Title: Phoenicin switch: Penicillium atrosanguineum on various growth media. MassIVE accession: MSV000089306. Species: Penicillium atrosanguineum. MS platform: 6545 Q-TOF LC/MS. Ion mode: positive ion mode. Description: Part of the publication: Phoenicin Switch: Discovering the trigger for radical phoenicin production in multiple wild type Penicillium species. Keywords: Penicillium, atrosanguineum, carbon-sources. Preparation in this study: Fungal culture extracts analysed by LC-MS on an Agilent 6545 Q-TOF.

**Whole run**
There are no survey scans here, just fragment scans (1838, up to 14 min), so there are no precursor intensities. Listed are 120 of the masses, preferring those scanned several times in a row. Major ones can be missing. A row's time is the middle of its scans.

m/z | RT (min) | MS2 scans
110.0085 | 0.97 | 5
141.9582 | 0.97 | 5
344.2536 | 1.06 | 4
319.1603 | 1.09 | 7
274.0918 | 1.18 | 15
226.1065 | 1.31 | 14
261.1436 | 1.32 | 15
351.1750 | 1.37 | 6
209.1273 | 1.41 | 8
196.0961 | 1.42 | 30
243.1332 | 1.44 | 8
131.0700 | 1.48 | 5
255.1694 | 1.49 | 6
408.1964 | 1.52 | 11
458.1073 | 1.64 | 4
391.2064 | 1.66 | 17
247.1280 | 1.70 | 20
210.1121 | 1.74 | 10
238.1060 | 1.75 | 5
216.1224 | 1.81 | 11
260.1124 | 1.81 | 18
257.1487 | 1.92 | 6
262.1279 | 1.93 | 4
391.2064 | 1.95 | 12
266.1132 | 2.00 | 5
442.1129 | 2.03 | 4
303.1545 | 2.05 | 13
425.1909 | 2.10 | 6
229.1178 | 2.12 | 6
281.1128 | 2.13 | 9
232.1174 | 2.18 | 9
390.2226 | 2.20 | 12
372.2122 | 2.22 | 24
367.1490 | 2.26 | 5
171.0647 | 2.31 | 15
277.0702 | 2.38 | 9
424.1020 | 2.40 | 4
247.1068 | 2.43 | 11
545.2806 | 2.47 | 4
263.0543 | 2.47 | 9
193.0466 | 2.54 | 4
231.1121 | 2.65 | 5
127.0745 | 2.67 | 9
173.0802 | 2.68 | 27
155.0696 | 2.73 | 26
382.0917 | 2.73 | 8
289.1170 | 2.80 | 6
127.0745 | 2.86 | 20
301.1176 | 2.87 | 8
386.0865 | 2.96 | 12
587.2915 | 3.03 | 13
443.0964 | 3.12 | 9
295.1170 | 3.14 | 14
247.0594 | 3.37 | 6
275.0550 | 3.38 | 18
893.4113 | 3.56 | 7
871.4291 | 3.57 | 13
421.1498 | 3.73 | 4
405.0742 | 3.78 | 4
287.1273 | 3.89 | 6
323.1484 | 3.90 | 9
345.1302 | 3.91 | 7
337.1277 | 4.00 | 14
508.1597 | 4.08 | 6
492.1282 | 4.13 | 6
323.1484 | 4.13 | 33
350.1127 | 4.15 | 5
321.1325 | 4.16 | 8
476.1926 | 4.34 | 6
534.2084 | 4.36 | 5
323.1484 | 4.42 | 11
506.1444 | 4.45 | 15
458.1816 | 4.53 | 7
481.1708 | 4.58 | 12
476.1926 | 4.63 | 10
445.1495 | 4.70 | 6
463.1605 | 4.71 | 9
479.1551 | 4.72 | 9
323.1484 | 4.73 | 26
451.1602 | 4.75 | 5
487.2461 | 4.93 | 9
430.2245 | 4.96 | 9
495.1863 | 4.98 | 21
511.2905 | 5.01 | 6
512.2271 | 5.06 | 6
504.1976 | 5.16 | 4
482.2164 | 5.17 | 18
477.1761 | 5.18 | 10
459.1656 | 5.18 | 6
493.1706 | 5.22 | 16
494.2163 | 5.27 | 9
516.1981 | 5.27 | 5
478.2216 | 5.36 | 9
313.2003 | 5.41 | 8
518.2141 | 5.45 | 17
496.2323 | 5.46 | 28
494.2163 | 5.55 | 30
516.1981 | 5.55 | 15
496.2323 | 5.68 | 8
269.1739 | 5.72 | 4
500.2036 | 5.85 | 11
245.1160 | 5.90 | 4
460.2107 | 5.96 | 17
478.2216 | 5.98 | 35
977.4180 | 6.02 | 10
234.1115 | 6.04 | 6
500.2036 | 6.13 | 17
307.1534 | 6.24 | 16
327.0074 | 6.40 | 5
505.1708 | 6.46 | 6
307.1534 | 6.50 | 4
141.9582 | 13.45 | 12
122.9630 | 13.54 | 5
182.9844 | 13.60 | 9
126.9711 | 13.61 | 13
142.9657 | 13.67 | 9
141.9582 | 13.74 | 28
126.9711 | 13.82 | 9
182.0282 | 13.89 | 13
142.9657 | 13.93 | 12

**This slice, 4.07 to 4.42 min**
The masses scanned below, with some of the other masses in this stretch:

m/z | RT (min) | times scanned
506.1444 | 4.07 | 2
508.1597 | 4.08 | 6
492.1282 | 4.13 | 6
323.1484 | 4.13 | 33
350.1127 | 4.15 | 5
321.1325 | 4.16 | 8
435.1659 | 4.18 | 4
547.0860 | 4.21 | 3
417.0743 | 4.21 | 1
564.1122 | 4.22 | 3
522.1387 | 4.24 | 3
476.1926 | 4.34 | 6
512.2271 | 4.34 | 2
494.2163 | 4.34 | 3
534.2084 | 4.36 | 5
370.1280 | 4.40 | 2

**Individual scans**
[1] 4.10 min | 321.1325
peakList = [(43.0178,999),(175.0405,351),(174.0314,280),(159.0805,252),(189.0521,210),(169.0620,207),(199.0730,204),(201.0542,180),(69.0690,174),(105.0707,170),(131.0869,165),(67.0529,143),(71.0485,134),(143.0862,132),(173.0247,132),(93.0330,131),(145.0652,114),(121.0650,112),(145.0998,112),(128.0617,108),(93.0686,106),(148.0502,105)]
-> C17H21O6+; most likely C17H20O6 as [M+H]+. No structure assigned. Estimated probability 0.91.
Peak assignments: 43.0178 C2H3O+ | 69.0690 C5H9+ | 71.0485 C4H7O+ | 93.0330 C6H5O+ | 105.0707 C8H9+ | 121.0650 C8H9O+ | 128.0617 C10H8+• | 143.0862 C11H11+ | 145.0652 C10H9O+ | 159.0805 C11H11O+ | 174.0314 C10H6O3+• | 201.0542 C12H9O3+

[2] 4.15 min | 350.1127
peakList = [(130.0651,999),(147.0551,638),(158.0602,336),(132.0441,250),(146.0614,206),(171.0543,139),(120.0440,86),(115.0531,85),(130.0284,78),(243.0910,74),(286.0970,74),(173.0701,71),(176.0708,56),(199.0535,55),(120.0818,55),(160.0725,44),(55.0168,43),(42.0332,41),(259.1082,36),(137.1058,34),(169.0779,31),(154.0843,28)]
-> C19H16N3O4+; most likely C19H15N3O4 as [M+H]+. No structure assigned. Estimated probability 0.93.
Peak assignments: 42.0332 C2H4N+ | 115.0531 C9H7+ | 120.0440 C7H6NO+ | 130.0651 C9H8N+ | 132.0441 C8H6NO+ | 147.0551 C8H7N2O+ | 158.0602 C10H8NO+ | 171.0543 C10H7N2O+ | 173.0701 C10H9N2O+ | 176.0708 C10H10NO2+ | 243.0910 C17H11N2+ | 286.0970 C18H12N3O+ (loss of CH2O2 + H2O)

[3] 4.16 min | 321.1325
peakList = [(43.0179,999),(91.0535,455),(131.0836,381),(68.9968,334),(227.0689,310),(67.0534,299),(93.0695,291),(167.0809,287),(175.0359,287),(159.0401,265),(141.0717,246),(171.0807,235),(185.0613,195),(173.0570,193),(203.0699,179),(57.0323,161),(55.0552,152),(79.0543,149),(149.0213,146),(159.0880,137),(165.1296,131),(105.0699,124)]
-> C17H21O6+; most likely C17H20O6 as [M+H]+. No structure assigned. Estimated probability 0.72.
Peak assignments: 43.0179 C2H3O+ | 55.0552 C4H7+ | 67.0534 C5H7+ | 68.9968 C3HO2+ | 79.0543 C6H7+ | 91.0535 C7H7+ | 93.0695 C7H9+ | 105.0699 C8H9+ | 171.0807 C12H11O+ | 203.0699 C12H11O3+ | 227.0689 C14H11O3+

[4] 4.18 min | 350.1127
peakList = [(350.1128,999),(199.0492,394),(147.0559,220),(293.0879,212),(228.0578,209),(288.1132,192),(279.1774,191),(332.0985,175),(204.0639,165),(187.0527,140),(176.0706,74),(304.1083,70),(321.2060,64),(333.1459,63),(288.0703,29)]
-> C19H16N3O4+; most likely C19H15N3O4 as [M+H]+. No structure assigned. Estimated probability 0.76.
Peak assignments: 147.0559 C8H7N2O+ | 176.0706 C10H10NO2+ | 199.0492 C11H7N2O2+ | 288.1132 C18H14N3O+ (loss of CH2O3) | 304.1083 C18H14N3O2+ (loss of CH2O2) | 350.1128 C19H16N3O4+ precursor

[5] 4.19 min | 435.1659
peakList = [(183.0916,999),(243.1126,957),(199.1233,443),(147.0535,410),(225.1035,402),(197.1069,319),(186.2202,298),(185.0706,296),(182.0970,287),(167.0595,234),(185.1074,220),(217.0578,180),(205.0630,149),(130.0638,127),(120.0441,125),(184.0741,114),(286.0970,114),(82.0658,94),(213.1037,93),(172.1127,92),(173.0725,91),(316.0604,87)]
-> Tentative: Tryptoquivaline Q (C23H22N4O5, [M+H]+), CC1(C)NC2N(C1=O)c1ccccc1C2(O)CC(C(=O)O)n1cnc2ccccc2c1=O, or a close isomer. Class: Organoheterocyclic compounds > Diazanaphthalenes.
Peak assignments: 82.0658 C5H8N+ | 120.0441 C7H6NO+ | 167.0595 C11H7N2+ | 182.0970 C13H12N+ | 183.0916 C12H11N2+ | 185.0706 C11H9N2O+ | 185.1074 C12H13N2+ | 197.1069 C13H13N2+ | 199.1233 C13H15N2+ | 205.0630 C13H7N3+• | 217.0578 C6H9N4O5+ | 225.1035 C14H13N2O+ | 243.1126 C14H15N2O2+ | 286.0970 C18H12N3O+

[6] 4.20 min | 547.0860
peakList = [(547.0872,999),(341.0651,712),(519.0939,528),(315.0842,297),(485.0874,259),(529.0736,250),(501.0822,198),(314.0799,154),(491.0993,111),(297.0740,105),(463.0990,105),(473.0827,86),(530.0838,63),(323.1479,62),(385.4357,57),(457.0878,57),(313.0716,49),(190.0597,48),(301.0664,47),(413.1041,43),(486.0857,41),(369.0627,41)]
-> C28H19O12+; most likely C28H18O12 as [M+H]+. No structure assigned. Estimated probability 0.95.
Peak assignments: 297.0740 C17H13O5+ | 313.0716 C17H13O6+ | 341.0651 C18H13O7+ | 369.0627 C19H13O8+ | 413.1041 C25H17O6+ | 463.0990 C25H19O9+ (loss of C3O3) | 485.0874 C27H17O9+ (loss of CH2O3) | 491.0993 C26H19O10+ (loss of C2O2) | 501.0822 C27H17O10+ (loss of CH2O2) | 519.0939 C27H19O11+ (loss of CO) | 529.0736 C28H17O11+ (loss of H2O) | 547.0872 C28H19O12+ precursor
Candidates for C28H18O12 [M+H]+, with the chance of each: CC1Cc2cc(O)c3c(c2C(=O)O1)C(=O)C(O)=C(C1=C(O)C(=O)c2c(c(O)cc4c2C(=O)OC(C)C4)C1=O)C3=O, p=21% | Bisnorxanthomegnin, CC1Cc2cc3c(c(O)c2C(=O)O1)C(O)=C(C1=C(O)c2c(cc4c(c2O)C(=O)OC(C)C4)C(=O)C1=O)C(=O)C3=O, p=16% | O=C1C=C(O)C(=C2C(=O)C(c3c(O)cc(O)c(-c4cc(O)cc(O)c4)c3O)=C2O)C(O)=C1c1cc(O)cc(O)c1, p=9% | none of these, p=54%

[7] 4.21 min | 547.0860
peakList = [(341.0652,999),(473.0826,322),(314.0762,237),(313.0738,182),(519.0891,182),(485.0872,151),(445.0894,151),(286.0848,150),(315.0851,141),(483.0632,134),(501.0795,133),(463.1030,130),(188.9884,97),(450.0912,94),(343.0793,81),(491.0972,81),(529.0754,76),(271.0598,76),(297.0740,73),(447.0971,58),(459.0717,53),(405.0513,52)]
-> C28H19O12+; most likely C28H18O12 as [M+H]+. No structure assigned. Estimated probability 0.95.
Peak assignments: 271.0598 C15H11O5+ | 297.0740 C17H13O5+ | 341.0652 C18H13O7+ | 445.0894 C25H17O8+ | 459.0717 C25H15O9+ (loss of C3H4O3) | 463.1030 C25H19O9+ (loss of C3O3) | 485.0872 C27H17O9+ (loss of CH2O3) | 491.0972 C26H19O10+ (loss of C2O2) | 501.0795 C27H17O10+ (loss of CH2O2) | 519.0891 C27H19O11+ (loss of CO) | 529.0754 C28H17O11+ (loss of H2O)

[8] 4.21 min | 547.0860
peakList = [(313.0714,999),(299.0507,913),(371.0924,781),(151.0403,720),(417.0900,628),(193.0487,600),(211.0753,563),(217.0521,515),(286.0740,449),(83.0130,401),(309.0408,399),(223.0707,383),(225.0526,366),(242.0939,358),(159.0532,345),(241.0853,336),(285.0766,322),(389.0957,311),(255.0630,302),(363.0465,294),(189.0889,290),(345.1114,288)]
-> The ion is C28H19O12+. A better scan would help confirm this.

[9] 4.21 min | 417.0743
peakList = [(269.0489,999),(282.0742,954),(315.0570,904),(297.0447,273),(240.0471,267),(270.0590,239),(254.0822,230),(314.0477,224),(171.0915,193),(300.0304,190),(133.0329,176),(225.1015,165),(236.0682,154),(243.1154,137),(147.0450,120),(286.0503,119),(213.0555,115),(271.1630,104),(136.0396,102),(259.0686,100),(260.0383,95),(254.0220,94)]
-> Fragments with one fitting formula: 171.0915 C11H11N2+. Formula candidates: C19H17N2O7S+ 0.22. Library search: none.

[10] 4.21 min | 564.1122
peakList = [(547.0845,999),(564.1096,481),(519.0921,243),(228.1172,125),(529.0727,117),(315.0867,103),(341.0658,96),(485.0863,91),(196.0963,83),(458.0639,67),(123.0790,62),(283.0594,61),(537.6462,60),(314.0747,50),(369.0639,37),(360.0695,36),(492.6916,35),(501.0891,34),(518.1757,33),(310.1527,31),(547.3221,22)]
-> Appears at about the same time as scan 6, and the two masses fit one molecule, C28H18O12, as [M+H]+ there and [M+NH4]+ here. The ion is then C28H22NO12+.
Peak assignments: 283.0594 C16H11O5+ | 315.0867 C17H15O6+ | 341.0658 C18H13O7+ | 485.0863 C27H17O9+ (loss of CH5NO3) | 519.0921 C27H19O11+ (loss of CH3NO) | 529.0727 C28H17O11+ (loss of H2O + NH3) | 547.0845 C28H19O12+ (loss of NH3) | 564.1096 C28H22NO12+ precursor

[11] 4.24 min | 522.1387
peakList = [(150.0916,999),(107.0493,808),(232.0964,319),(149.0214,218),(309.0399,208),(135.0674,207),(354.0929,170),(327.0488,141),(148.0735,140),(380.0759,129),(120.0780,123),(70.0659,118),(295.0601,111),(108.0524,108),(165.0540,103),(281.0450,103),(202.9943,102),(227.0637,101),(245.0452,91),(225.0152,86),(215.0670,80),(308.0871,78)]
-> Fragments with one fitting formula: 150.0916 C9H12NO+, 70.0659 C4H8N+. Formula: undetermined. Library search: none.

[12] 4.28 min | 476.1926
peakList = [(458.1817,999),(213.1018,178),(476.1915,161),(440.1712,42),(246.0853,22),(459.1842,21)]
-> C25H26N5O5+; most likely C25H25N5O5 as [M+H]+. No structure assigned. Estimated probability 0.88. Likely class: Diazanaphthalenes.
Peak assignments: 213.1018 C13H13N2O+ | 440.1712 C25H22N5O3+ (loss of 2 H2O) | 458.1817 C25H24N5O4+ (loss of H2O) | 476.1915 C25H26N5O5+ precursor
Candidates for C25H25N5O5 [M+H]+, with the chance of each: CC1(C)NC2N(C1=O)c1ccccc1C2(O)CC1C(=O)NC(C)(O)c2nc3ccccc3c(=O)n21 (in silico), p=17% | none of these, p=83%

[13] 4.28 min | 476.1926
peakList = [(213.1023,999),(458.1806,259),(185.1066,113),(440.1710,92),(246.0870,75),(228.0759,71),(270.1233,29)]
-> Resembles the [M+H]+ spectrum of Scequinadoline I (CC(C)C1(O)NC(=O)C(CC2(O)c3ccccc3N3C(=O)C(C)(C)NC32)n2c1nc1ccccc1c2=O, m/z 504.2241); the precursor differs by -C2H4. Ion C25H26N5O5+, neutral C25H25N5O5. Treat the relationship as a lead only.
Peak assignments: 185.1066 C12H13N2+ | 213.1023 C13H13N2O+ | 228.0759 C12H10N3O2+ | 246.0870 C12H12N3O3+ | 440.1710 C25H22N5O3+ (loss of 2 H2O) | 458.1806 C25H24N5O4+ (loss of H2O)

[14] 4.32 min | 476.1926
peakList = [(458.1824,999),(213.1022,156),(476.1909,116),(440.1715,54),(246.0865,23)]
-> C25H26N5O5+; most likely C25H25N5O5 as [M+H]+. No structure assigned. Estimated probability 0.88. Likely class: Diazanaphthalenes.
Peak assignments: 213.1022 C13H13N2O+ | 440.1715 C25H22N5O3+ (loss of 2 H2O) | 458.1824 C25H24N5O4+ (loss of H2O) | 476.1909 C25H26N5O5+ precursor
Candidates for C25H25N5O5 [M+H]+, with the chance of each: CC1(C)NC2N(C1=O)c1ccccc1C2(O)CC1C(=O)NC(C)(O)c2nc3ccccc3c(=O)n21 (in silico), p=17% | none of these, p=83%

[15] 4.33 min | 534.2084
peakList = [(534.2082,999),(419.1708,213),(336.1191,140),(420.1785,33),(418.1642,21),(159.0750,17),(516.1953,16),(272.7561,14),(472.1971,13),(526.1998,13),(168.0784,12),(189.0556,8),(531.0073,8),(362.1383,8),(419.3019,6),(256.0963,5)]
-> C28H33NNaO8+; most likely C28H33NO8 as [M+Na]+. No structure assigned. Estimated probability 0.74.
Peak assignments: 168.0784 C10H11NNa+ | 336.1191 C18H19NNaO4+ | 419.1708 C22H27O8+ | 534.2082 C28H33NNaO8+ precursor

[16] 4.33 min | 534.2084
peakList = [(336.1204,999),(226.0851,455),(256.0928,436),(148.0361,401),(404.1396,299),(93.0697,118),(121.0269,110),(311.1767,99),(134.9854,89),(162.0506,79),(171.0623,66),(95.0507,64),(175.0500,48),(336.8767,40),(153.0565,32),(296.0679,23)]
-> C28H33NNaO8+; most likely C28H33NO8 as [M+Na]+. No structure assigned. A better scan would help confirm this. Estimated probability 0.71.
Peak assignments: 93.0697 C7H9+ | 121.0269 C5H6NaO2+ | 148.0361 C6H7NNaO2+ | 171.0623 C6H12NaO4+ | 256.0928 C13H15NNaO3+ | 336.1204 C18H19NNaO4+

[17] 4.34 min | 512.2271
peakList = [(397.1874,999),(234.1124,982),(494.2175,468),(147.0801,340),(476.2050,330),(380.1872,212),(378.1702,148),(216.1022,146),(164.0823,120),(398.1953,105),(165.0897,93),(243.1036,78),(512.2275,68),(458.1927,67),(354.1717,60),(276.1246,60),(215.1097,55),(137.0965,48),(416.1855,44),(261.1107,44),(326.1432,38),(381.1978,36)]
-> Appears at about the same time as scan 15, and together they fit one molecule, C28H33NO8, as [M+Na]+ there and [M+H]+ here. That would make the ion C28H34NO8+.
Peak assignments: 137.0965 C9H13O+ | 147.0801 C10H11O+ | 164.0823 C10H12O2+• | 216.1022 C13H14NO2+ | 234.1124 C13H16NO3+ | 261.1107 C15H17O4+ | 276.1246 C15H18NO4+ | 354.1717 C21H24NO4+ | 378.1702 C23H24NO4+ | 380.1872 C23H26NO4+ | 397.1874 C20H29O8+ | 398.1953 C23H28NO5+ | 416.1855 C26H26NO4+ | 476.2050 C28H30NO6+ (loss of 2 H2O) | 494.2175 C28H32NO7+ (loss of H2O) | 512.2275 C28H34NO8+ precursor

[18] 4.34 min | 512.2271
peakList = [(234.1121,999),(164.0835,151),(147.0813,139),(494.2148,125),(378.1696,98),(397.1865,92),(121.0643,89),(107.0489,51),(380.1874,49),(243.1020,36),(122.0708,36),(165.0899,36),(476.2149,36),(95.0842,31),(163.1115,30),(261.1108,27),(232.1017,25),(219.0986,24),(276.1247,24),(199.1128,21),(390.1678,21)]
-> Appears at about the same time as scan 15, and together they fit one molecule, C28H33NO8, as [M+Na]+ there and [M+H]+ here. So this ion is probably C28H34NO8+.
Peak assignments: 107.0489 C7H7O+ | 121.0643 C8H9O+ | 147.0813 C10H11O+ | 164.0835 C10H12O2+• | 234.1121 C13H16NO3+ | 378.1696 C23H24NO4+ | 380.1874 C23H26NO4+ | 397.1865 C20H29O8+ | 494.2148 C28H32NO7+ (loss of H2O)

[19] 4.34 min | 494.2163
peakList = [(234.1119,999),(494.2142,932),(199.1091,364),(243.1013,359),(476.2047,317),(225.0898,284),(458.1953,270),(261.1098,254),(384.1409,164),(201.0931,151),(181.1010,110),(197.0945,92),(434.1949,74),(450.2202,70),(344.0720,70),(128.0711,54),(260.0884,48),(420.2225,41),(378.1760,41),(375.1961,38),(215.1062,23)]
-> Best ion formula, uncertain: C28H32NO7+. Estimated probability 0.68.
Peak assignments: 128.0711 C6H10NO2+ | 181.1010 C14H13+ | 225.0898 C15H13O2+ | 234.1119 C13H16NO3+ | 243.1013 C15H15O3+ | 434.1949 C26H28NO5+ (loss of C2H4O2) | 458.1953 C28H28NO5+ (loss of 2 H2O) | 476.2047 C28H30NO6+ (loss of H2O) | 494.2142 C28H32NO7+ precursor

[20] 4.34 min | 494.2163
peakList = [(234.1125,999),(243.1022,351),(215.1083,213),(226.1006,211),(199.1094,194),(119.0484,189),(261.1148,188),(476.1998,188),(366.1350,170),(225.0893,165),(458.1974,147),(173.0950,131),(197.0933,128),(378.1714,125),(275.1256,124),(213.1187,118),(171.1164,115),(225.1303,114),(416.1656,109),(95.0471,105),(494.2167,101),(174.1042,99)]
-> Best ion formula, uncertain: C28H32NO7+. Estimated probability 0.57.
Peak assignments: 119.0484 C8H7O+ | 171.1164 C13H15+ | 173.0950 C12H13O+ | 225.0893 C15H13O2+ | 234.1125 C13H16NO3+ | 243.1022 C15H15O3+ | 261.1148 C18H15NO+• | 366.1350 C21H20NO5+ | 378.1714 C23H24NO4+ | 458.1974 C28H28NO5+ (loss of 2 H2O) | 494.2167 C28H32NO7+ precursor
Candidates for C28H31NO7 [M+H]+, with the chance of each: CCOC(=O)C1=C(C)NC2=C(C(=O)CCC2)C1c1cc(C(C)(C)C)c2oc(=O)c(C(=O)OC)cc2c1, p=9% | CCOC(=O)C1=C(C)NC2=C(C(=O)CCC2)C1c1cc(C(C)CC)c2oc(=O)c(C(=O)OC)cc2c1, p=8% | none of these, p=83%

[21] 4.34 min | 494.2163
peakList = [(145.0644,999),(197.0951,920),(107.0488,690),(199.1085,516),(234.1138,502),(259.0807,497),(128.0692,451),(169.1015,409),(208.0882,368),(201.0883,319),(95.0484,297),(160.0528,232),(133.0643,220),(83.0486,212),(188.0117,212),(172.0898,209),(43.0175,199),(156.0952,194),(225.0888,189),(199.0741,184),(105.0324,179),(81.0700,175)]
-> Best ion formula, uncertain: C28H32NO7+. A better scan would help confirm this. Estimated probability 0.79.
Peak assignments: 43.0175 C2H3O+ | 81.0700 C6H9+ | 83.0486 C5H7O+ | 95.0484 C6H7O+ | 105.0324 C7H5O+ | 107.0488 C7H7O+ | 133.0643 C9H9O+ | 145.0644 C10H9O+ | 160.0528 C10H8O2+• | 169.1015 C13H13+ | 197.0951 C14H13O+ | 199.0741 C13H11O2+ | 208.0882 C15H12O+• | 234.1138 C13H16NO3+ | 259.0807 C11H15O7+
Candidates for C28H31NO7 [M+H]+, with the chance of each: CCOC(=O)C1=C(C)NC2=C(C(=O)CCC2)C1c1cc(C(C)(C)C)c2oc(=O)c(C(=O)OC)cc2c1, p=7% | CCOC(=O)C1=C(C)NC2=C(C(=O)CCC2)C1c1cc(C(C)CC)c2oc(=O)c(C(=O)OC)cc2c1, p=6% | none of these, p=87%

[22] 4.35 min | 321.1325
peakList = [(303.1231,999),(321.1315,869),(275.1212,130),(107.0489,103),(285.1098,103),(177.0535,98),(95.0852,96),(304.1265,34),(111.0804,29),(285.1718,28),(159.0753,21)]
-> C17H21O6+; most likely C17H20O6 as [M+H]+. No structure assigned. Estimated probability 0.93.
Peak assignments: 95.0852 C7H11+ | 107.0489 C7H7O+ | 177.0535 C10H9O3+ | 303.1231 C17H19O5+ (loss of H2O) | 321.1315 C17H21O6+ precursor
Candidates for C17H20O6 [M+H]+, with the chance of each: CC(CO)C1CCC2=Cc3c(cc(CC(=O)O)oc3=O)OC2C1, p=21% | mycophenolic acid, COc1c(C)c2c(c(O)c1CC=C(C)CCC(=O)O)C(=O)OC2, p=20% | CC(=CCc1c(O)c2c(c(C)c1CO)COC2=O)CCC(=O)O, p=7% | none of these, p=52%

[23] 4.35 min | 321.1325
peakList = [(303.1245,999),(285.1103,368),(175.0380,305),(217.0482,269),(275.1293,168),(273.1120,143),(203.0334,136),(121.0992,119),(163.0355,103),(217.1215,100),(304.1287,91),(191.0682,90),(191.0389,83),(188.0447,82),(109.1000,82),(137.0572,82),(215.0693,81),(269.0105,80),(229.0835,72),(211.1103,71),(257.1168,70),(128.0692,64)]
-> C17H21O6+; most likely C17H20O6 as [M+H]+. No structure assigned. Estimated probability 0.94.
Peak assignments: 175.0380 C10H7O3+ | 203.0334 C11H7O4+ | 211.1103 C15H15O+ | 215.0693 C13H11O3+ | 217.0482 C12H9O4+ | 217.1215 C14H17O2+ | 257.1168 C16H17O3+ (loss of CH2O2 + H2O) | 273.1120 C16H17O4+ (loss of CH4O2) | 275.1293 C16H19O4+ (loss of CH2O2) | 285.1103 C17H17O4+ (loss of 2 H2O) | 303.1245 C17H19O5+ (loss of H2O)

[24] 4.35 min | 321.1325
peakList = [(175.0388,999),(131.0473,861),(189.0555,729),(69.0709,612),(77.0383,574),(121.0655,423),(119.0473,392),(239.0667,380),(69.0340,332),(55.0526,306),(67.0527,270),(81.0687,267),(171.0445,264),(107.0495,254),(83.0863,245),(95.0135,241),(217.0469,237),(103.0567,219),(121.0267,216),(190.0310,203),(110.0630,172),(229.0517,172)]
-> C17H21O6+; most likely C17H20O6 as [M+H]+. No structure assigned. Estimated probability 0.98.
Peak assignments: 69.0340 C4H5O+ | 69.0709 C5H9+ | 77.0383 C6H5+ | 81.0687 C6H9+ | 83.0863 C6H11+ | 95.0135 C5H3O2+ | 107.0495 C7H7O+ | 121.0655 C8H9O+ | 171.0445 C11H7O2+ | 175.0388 C10H7O3+ | 189.0555 C11H9O3+

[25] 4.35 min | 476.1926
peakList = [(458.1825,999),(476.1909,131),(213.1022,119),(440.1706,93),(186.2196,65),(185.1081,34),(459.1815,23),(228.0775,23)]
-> C25H26N5O5+; most likely C25H25N5O5 as [M+H]+. No structure assigned. Estimated probability 0.88. Likely class: Diazanaphthalenes.
Peak assignments: 213.1022 C13H13N2O+ | 440.1706 C25H22N5O3+ (loss of 2 H2O) | 458.1825 C25H24N5O4+ (loss of H2O) | 476.1909 C25H26N5O5+ precursor
Candidates for C25H25N5O5 [M+H]+, with the chance of each: CC1(C)NC2N(C1=O)c1ccccc1C2(O)CC1C(=O)NC(C)(O)c2nc3ccccc3c(=O)n21 (in silico), p=17% | none of these, p=83%

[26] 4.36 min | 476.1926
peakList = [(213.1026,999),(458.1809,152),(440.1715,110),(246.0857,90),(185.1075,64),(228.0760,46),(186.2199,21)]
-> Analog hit: Scequinadoline I | CC(C)C1(O)NC(=O)C(CC2(O)c3ccccc3N3C(=O)C(C)(C)NC32)n2c1nc1ccccc1c2=O | [M+H]+ | delta -28.0313 | -C2H4. Formula C25H25N5O5, [M+H]+. The scaffold is a hypothesis.
Peak assignments: 185.1075 C12H13N2+ | 213.1026 C13H13N2O+ | 228.0760 C12H10N3O2+ | 246.0857 C12H12N3O3+ | 440.1715 C25H22N5O3+ (loss of 2 H2O) | 458.1809 C25H24N5O4+ (loss of H2O)

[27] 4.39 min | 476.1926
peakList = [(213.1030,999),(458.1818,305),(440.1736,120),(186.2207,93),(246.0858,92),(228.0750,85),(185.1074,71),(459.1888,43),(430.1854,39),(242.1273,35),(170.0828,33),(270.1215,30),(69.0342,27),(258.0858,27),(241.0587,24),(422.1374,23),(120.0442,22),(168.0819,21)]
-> C25H26N5O5+; most likely C25H25N5O5 as [M+H]+. No structure assigned. Estimated probability 0.87. Likely class: Diazanaphthalenes.
Peak assignments: 185.1074 C12H13N2+ | 213.1030 C13H13N2O+ | 228.0750 C12H10N3O2+ | 246.0858 C12H12N3O3+ | 440.1736 C25H22N5O3+ (loss of 2 H2O) | 458.1818 C25H24N5O4+ (loss of H2O)

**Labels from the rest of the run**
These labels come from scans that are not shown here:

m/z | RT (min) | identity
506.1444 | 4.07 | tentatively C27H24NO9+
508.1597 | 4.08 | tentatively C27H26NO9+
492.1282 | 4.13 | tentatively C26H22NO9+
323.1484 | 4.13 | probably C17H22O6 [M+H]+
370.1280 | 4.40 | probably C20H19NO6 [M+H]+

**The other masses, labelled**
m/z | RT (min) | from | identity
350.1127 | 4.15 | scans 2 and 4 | probably C19H15N3O4 [M+H]+
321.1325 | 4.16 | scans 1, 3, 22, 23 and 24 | probably C17H20O6 [M+H]+
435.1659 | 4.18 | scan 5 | tentatively Tryptoquivaline Q or an isomer, C23H22N4O5 [M+H]+
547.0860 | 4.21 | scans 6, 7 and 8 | probably C28H18O12 [M+H]+
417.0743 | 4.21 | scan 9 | unknown
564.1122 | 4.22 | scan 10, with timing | probably [M+NH4]+ of the molecule that gives 547.0860 (C28H18O12)
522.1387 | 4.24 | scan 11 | unknown
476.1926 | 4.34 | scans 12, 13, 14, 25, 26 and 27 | probably C25H25N5O5 [M+H]+
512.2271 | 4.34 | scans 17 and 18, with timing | probably [M+H]+ of the molecule that gives 534.2084 (C28H33NO8)
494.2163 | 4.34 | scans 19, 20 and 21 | tentatively C28H32NO7+
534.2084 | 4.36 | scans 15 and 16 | probably C28H33NO8 [M+Na]+

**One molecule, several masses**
- At 4.21 min, 2 masses probably come from one molecule, C28H18O12: 547.0860 [M+H]+ and 564.1122 [M+NH4]+.
- At 4.36 min, 2 masses probably come from one molecule, C28H33NO8: 534.2084 [M+Na]+ and 512.2271 [M+H]+.